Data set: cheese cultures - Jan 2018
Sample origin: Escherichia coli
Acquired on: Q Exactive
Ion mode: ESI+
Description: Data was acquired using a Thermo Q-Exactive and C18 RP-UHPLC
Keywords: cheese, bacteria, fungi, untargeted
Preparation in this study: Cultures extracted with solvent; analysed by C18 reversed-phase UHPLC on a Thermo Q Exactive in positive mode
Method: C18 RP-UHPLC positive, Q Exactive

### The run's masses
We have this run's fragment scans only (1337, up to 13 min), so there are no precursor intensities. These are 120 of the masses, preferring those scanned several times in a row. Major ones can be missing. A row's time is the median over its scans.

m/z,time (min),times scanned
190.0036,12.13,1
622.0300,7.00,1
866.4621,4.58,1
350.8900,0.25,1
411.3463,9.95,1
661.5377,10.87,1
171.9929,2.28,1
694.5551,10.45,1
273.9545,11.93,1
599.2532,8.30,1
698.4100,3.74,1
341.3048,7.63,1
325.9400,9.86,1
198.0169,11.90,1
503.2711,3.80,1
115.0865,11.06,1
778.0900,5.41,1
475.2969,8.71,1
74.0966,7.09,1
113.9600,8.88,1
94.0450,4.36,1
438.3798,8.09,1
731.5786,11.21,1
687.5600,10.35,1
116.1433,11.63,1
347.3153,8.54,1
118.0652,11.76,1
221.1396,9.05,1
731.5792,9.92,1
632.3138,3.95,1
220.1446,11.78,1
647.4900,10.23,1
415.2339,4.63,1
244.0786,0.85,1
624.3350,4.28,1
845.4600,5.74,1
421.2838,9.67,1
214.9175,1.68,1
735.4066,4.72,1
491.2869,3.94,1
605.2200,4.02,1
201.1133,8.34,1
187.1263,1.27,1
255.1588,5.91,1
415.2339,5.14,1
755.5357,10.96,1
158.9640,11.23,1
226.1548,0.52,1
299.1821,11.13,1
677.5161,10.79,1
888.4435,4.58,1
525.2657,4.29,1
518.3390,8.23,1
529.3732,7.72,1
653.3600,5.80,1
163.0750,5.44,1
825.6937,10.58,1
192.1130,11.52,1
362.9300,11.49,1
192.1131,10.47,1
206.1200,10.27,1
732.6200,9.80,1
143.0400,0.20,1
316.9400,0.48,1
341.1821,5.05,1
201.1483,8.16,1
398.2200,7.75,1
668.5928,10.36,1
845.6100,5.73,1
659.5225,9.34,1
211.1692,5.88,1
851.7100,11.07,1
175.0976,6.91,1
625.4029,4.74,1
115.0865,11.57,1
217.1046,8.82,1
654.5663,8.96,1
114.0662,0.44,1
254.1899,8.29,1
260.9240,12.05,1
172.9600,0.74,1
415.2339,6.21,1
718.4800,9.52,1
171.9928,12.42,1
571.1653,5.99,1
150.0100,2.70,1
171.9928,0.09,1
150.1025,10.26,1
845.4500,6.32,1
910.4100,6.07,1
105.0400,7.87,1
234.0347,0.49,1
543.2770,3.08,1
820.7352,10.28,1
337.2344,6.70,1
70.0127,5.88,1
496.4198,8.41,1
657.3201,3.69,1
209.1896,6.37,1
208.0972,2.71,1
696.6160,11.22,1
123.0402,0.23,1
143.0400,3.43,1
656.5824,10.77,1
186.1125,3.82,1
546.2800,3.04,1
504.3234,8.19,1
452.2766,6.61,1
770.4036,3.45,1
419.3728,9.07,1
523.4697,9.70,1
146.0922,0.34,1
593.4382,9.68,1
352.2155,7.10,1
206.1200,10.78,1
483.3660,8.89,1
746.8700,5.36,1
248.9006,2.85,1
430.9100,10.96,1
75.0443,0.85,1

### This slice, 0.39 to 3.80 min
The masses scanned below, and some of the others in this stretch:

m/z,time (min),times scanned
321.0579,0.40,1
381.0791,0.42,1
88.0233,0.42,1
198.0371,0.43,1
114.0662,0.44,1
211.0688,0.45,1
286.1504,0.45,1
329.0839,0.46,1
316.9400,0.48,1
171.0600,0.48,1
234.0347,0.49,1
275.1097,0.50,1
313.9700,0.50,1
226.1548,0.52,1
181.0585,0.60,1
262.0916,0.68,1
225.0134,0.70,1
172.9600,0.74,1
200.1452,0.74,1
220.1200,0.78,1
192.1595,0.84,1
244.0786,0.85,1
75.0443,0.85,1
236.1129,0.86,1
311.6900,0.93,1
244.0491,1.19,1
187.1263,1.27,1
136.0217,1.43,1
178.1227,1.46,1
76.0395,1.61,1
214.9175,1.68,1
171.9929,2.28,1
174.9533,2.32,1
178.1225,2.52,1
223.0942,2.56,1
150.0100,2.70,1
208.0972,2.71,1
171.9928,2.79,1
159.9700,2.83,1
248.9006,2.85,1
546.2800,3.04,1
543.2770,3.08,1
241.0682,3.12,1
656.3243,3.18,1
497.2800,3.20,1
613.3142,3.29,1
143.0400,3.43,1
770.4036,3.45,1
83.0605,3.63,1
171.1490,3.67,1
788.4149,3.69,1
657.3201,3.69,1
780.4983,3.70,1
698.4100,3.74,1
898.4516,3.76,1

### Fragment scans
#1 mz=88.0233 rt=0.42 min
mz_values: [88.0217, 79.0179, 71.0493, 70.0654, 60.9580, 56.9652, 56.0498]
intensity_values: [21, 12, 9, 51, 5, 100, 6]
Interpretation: Fragments with one fitting formula: 56.0498 C3H6N+. No formula scored well. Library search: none.

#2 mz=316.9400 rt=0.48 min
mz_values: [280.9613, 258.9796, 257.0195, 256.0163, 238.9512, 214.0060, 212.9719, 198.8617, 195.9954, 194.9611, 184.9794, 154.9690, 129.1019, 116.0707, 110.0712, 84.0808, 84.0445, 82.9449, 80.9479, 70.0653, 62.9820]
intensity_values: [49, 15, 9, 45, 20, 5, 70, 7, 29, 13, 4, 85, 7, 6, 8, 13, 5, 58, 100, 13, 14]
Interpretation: Likely inorganic or metal-containing ion. Confidence 0.80.

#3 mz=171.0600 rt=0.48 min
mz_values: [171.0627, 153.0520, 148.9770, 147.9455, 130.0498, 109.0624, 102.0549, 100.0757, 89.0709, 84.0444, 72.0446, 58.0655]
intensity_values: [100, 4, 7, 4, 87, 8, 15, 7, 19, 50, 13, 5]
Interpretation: Fragments with one fitting formula: 102.0549 C4H8NO2+, 84.0444 C4H6NO+, 72.0446 C3H6NO+, 58.0655 C3H8N+. No formula scored well. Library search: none.

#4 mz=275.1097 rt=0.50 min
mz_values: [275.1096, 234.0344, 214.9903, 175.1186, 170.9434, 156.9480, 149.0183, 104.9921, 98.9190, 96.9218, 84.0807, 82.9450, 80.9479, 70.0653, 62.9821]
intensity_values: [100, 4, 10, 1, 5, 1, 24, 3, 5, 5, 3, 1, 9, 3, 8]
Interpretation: Fragments with one fitting formula: 84.0807 C5H10N+, 70.0653 C4H8N+. No formula scored well. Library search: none.

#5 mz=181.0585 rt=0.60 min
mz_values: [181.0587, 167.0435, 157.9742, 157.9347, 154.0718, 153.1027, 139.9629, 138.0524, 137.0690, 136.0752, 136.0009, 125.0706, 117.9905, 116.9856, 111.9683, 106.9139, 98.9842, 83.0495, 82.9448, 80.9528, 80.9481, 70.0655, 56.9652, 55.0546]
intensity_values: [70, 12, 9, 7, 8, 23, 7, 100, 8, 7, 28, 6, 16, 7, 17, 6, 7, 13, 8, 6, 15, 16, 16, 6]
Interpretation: Precursor loses HNCO to 138.0524, C2H7N to 136.0009. Fragments with one fitting formula: 83.0495 C5H7O+, 70.0655 C4H8N+, 55.0546 C4H7+. No formula scored well. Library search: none.

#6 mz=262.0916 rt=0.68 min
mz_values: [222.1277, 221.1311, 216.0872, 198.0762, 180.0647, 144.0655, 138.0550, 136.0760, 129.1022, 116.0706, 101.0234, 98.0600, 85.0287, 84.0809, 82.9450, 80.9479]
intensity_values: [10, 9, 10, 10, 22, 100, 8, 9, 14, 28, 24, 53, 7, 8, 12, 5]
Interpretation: Likely 2-(3-carboxypropanoylamino)hexanedioic acid, O=C(O)CCCC(NC(=O)CCC(=O)O)C(=O)O (C10H15NO7, [M+H]+). Confidence 0.72. Likely class: Carboxylic acids and derivatives.
Candidates for C10H15NO7 [M+H]+, with the chance of each: 2-(3-carboxypropanoylamino)hexanedioic acid, O=C(O)CCCC(NC(=O)CCC(=O)O)C(=O)O 72%; something else 28%
Fragment ions: 84.0809 C5H10N+; 85.0287 C4H5O2+; 98.0600 C5H8NO+; 101.0234 C4H5O3+; 116.0706 C5H10NO2+; 136.0760 C8H10NO+; 138.0550 C7H8NO2+; 144.0655 C6H10NO3+; 180.0647 C9H10NO3+; 198.0762 C9H12NO4+ (CH2O2 + H2O lost); 216.0872 C9H14NO5+ (CH2O2 lost)

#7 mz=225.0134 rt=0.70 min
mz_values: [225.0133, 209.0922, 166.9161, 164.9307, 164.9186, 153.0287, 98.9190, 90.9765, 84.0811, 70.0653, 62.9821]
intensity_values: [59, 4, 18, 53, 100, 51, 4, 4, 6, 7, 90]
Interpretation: Likely inorganic or metal-containing ion. Confidence 0.80.

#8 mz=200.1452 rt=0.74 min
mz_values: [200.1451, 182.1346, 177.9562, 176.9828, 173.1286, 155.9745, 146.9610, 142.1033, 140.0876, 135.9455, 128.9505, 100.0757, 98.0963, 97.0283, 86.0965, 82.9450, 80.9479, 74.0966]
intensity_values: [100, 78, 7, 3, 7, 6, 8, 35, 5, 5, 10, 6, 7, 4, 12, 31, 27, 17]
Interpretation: Precursor loses H2O to 182.1346. Fragments with one fitting formula: 98.0963 C6H12N+, 86.0965 C5H12N+, 74.0966 C4H12N+. No formula scored well. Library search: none.

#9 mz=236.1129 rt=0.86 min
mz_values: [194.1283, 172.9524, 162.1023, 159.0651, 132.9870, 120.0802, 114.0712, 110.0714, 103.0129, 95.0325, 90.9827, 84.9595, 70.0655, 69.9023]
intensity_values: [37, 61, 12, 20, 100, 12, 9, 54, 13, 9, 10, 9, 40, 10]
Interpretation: Ion formula probably C9H18NO6+. Another ion of the same compound would help confirm this.

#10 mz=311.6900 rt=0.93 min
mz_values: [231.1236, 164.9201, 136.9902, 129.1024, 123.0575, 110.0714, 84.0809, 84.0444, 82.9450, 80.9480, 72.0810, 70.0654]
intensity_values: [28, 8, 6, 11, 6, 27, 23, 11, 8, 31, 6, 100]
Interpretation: Fragments with one fitting formula: 84.0809 C5H10N+, 84.0444 C4H6NO+, 72.0810 C4H10N+, 70.0654 C4H8N+. No formula scored well. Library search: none.

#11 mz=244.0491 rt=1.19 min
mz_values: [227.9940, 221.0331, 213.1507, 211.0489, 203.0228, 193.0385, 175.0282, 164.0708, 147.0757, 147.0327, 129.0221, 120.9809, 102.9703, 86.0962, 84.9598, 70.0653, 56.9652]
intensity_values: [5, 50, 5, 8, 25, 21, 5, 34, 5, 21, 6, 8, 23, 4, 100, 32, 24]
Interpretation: Likely calcium adduct ion: CaC8H14NO5+. Confidence 0.68.

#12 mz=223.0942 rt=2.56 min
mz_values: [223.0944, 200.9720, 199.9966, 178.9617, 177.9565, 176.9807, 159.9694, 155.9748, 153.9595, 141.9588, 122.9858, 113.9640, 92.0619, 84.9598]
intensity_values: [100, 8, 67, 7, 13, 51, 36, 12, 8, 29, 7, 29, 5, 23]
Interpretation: Ion formula probably C10H16NaO4+. Some main peaks are unassigned, so the spectrum may be mixed.

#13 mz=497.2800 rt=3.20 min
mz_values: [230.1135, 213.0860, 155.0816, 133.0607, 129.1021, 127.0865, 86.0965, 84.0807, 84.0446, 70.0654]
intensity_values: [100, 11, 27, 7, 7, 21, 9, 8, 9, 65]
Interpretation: Fragments with one fitting formula: 155.0816 C7H11N2O2+, 129.1021 C6H13N2O+, 127.0865 C6H11N2O+, 86.0965 C5H12N+, 84.0807 C5H10N+, 84.0446 C4H6NO+, 70.0654 C4H8N+. No formula scored well. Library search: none.

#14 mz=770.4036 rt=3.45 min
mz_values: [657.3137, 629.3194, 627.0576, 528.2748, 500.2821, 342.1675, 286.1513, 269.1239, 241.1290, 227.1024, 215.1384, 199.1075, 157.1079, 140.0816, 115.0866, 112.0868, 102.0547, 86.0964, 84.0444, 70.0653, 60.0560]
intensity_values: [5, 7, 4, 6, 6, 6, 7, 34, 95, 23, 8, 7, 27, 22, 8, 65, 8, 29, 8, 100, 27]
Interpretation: Fragments with one fitting formula: 157.1079 C6H13N4O+, 140.0816 C6H10N3O+, 115.0866 C5H11N2O+, 112.0868 C5H10N3+, 102.0547 C4H8NO2+, 86.0964 C5H12N+, 84.0444 C4H6NO+, 70.0653 C4H8N+. No formula scored well. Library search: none.

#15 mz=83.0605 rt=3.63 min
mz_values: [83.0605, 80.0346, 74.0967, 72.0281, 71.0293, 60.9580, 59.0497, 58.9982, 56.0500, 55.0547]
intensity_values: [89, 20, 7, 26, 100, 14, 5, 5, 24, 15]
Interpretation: Ion formula C4H7N2+; adduct and structure open. A better scan would help confirm this. Some main peaks are unassigned, so the spectrum may be mixed.

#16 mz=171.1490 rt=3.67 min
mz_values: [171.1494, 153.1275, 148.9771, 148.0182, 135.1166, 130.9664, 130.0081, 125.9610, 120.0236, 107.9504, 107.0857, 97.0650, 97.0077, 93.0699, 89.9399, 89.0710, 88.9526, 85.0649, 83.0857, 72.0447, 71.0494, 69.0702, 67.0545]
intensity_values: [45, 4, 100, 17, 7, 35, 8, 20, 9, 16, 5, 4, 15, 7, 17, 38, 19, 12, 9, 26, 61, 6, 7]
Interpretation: Ion formula probably C9H19N2O+. Some main peaks are unassigned, so the spectrum may be mixed.

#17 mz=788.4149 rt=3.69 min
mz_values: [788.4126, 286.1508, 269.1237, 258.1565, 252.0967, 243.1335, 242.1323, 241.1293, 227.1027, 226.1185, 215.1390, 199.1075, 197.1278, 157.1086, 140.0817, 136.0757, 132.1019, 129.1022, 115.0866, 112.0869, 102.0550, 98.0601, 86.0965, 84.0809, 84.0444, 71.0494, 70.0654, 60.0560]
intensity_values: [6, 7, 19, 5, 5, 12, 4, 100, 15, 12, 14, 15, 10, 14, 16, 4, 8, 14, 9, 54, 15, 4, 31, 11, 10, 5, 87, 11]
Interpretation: Ion formula probably C33H58N9O13+. Confidence 0.82.
Fragment ions: 70.0654 C4H8N+; 71.0494 C4H7O+; 84.0444 C4H6NO+; 84.0809 C5H10N+; 86.0965 C5H12N+; 98.0601 C5H8NO+; 102.0550 C4H8NO2+; 112.0869 C5H10N3+; 115.0866 C5H11N2O+; 129.1022 C6H13N2O+; 132.1019 C6H14NO2+; 136.0757 C8H10NO+; 140.0817 C6H10N3O+; 157.1086 C6H13N4O+; 197.1278 C10H17N2O2+; 199.1075 C9H15N2O3+; 215.1390 C10H19N2O3+; 226.1185 C10H16N3O3+; 227.1027 C10H15N2O4+; 241.1293 C10H17N4O3+; 258.1565 C10H20N5O3+; 788.4126 precursor

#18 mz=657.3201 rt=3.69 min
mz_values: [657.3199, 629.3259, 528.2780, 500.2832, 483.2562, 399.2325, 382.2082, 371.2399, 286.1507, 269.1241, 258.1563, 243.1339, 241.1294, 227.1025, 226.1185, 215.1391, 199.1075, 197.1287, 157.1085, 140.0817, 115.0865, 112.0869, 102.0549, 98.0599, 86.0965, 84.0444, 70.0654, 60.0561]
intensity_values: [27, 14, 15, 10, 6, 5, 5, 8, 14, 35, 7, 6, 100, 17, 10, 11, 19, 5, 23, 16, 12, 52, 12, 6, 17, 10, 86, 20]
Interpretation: Precursor loses CO to 629.3259, C5H7NO3 to 528.2780. Fragments with one fitting formula: 157.1085 C6H13N4O+, 140.0817 C6H10N3O+, 115.0865 C5H11N2O+, 112.0869 C5H10N3+, 102.0549 C4H8NO2+, 98.0599 C5H8NO+, 86.0965 C5H12N+, 84.0444 C4H6NO+, 70.0654 C4H8N+. No formula scored well. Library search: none.

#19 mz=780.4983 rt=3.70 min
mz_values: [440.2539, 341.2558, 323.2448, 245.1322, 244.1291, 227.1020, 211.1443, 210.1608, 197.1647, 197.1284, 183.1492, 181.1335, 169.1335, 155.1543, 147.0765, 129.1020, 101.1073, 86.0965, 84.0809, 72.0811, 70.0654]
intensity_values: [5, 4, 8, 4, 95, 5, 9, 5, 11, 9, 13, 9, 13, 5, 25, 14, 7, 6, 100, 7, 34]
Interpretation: Ion C37H66N9O9+, likely [M+H]+ of C37H65N9O9; structure open. A better scan would help confirm this. Confidence 0.76.
Candidates for C37H65N9O9 [M+H]+, with the chance of each: CC(C)CC(NC(=O)C(N)C(C)C)C(=O)N1CCCC1C(=O)NC(C(=O)N1CCCC1C(=O)NC(CCC(N)=O)C(=O)NC(CCCCN)C(=O)O)C(C)C 10%; something else 90%
Fragment ions: 70.0654 C4H8N+; 72.0811 C4H10N+; 84.0809 C5H10N+; 86.0965 C5H12N+; 101.1073 C5H13N2+; 129.1020 C6H13N2O+; 147.0765 C5H11N2O3+; 155.1543 C9H19N2+; 169.1335 C9H17N2O+; 181.1335 C10H17N2O+; 183.1492 C10H19N2O+; 197.1284 C10H17N2O2+; 197.1647 C11H21N2O+; 210.1608 C11H20N3O+; 211.1443 C11H19N2O2+; 227.1020 C10H15N2O4+; 244.1291 C10H18N3O4+; 323.2448 C17H31N4O2+; 440.2539 C25H34N3O4+

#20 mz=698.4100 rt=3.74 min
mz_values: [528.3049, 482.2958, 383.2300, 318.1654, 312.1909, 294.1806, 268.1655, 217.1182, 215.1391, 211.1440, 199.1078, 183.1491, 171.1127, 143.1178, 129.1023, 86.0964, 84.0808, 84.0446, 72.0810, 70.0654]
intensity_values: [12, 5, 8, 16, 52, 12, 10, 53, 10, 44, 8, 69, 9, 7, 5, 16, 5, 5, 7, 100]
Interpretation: Ion C32H56N7O10+, likely [M+H]+ of C32H55N7O10; structure open. Confidence 0.83.
Fragment ions: 70.0654 C4H8N+; 72.0810 C4H10N+; 84.0446 C4H6NO+; 84.0808 C5H10N+; 86.0964 C5H12N+; 129.1023 C6H13N2O+; 143.1178 C7H15N2O+; 171.1127 C8H15N2O2+; 183.1491 C10H19N2O+; 199.1078 C9H15N2O3+; 211.1440 C11H19N2O2+; 215.1391 C10H19N2O3+; 217.1182 C9H17N2O4+; 268.1655 C13H22N3O3+; 294.1806 C15H24N3O3+; 312.1909 C15H26N3O4+; 318.1654 C13H24N3O6+; 528.3049 C29H42N3O6+

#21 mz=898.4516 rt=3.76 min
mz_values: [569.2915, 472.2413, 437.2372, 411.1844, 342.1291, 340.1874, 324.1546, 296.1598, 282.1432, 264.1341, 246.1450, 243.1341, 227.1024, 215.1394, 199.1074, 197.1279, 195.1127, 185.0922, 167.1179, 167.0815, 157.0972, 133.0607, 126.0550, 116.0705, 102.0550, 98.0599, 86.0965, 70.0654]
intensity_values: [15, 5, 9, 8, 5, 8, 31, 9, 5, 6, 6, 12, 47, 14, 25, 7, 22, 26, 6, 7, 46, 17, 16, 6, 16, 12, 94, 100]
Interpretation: Fragments with one fitting formula: 167.1179 C9H15N2O+, 167.0815 C8H11N2O2+, 157.0972 C7H13N2O2+, 126.0550 C6H8NO2+, 116.0705 C5H10NO2+, 102.0550 C4H8NO2+, 98.0599 C5H8NO+, 86.0965 C5H12N+, 70.0654 C4H8N+. No formula scored well. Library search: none.

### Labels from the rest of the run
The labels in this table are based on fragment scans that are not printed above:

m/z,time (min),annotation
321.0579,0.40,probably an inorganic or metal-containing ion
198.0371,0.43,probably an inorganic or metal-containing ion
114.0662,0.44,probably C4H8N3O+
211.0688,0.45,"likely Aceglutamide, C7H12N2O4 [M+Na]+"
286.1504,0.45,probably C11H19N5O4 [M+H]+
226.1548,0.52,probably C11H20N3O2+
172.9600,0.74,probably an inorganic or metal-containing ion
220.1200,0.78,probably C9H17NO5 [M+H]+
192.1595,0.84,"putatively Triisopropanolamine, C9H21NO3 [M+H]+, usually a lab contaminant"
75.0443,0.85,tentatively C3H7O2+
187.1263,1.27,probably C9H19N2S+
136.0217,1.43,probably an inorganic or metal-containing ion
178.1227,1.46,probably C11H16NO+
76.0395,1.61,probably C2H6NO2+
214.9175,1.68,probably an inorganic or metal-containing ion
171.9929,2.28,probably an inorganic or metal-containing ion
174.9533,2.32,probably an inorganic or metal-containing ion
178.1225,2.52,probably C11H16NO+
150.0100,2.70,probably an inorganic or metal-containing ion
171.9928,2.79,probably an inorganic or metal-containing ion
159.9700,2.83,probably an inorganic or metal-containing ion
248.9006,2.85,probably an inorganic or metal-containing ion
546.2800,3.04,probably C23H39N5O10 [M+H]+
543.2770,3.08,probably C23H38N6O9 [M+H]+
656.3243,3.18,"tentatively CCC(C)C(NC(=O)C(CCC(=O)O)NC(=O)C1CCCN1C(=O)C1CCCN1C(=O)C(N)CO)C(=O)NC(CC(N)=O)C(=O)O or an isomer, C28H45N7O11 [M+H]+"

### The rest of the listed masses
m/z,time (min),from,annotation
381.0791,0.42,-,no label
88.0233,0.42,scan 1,no label
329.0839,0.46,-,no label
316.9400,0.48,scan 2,probably an inorganic or metal-containing ion
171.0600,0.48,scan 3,no label
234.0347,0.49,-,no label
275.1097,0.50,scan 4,no label
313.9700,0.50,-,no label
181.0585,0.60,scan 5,no label
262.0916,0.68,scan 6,"likely 2-(3-carboxypropanoylamino)hexanedioic acid, C10H15NO7 [M+H]+"
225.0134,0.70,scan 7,probably an inorganic or metal-containing ion
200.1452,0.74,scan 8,no label
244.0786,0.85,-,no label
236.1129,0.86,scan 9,tentatively C9H18NO6+
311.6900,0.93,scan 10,no label
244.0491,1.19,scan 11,probably a calcium adduct ion
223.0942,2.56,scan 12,tentatively C10H16NaO4+ (the spectrum may be mixed)
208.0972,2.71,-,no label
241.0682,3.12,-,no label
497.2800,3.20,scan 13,no label
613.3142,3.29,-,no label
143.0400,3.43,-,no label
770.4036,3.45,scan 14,no label
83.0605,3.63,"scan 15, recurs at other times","probably C4H7N2+ (the spectrum may be mixed) (perhaps background, or a peak's tail)"
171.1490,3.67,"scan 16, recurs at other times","tentatively C9H19N2O+ (the spectrum may be mixed) (perhaps background, or a peak's tail)"
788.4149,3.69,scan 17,tentatively C33H58N9O13+
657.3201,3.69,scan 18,no label
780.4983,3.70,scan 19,probably C37H65N9O9 [M+H]+
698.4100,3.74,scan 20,probably C32H55N7O10 [M+H]+
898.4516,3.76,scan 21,no label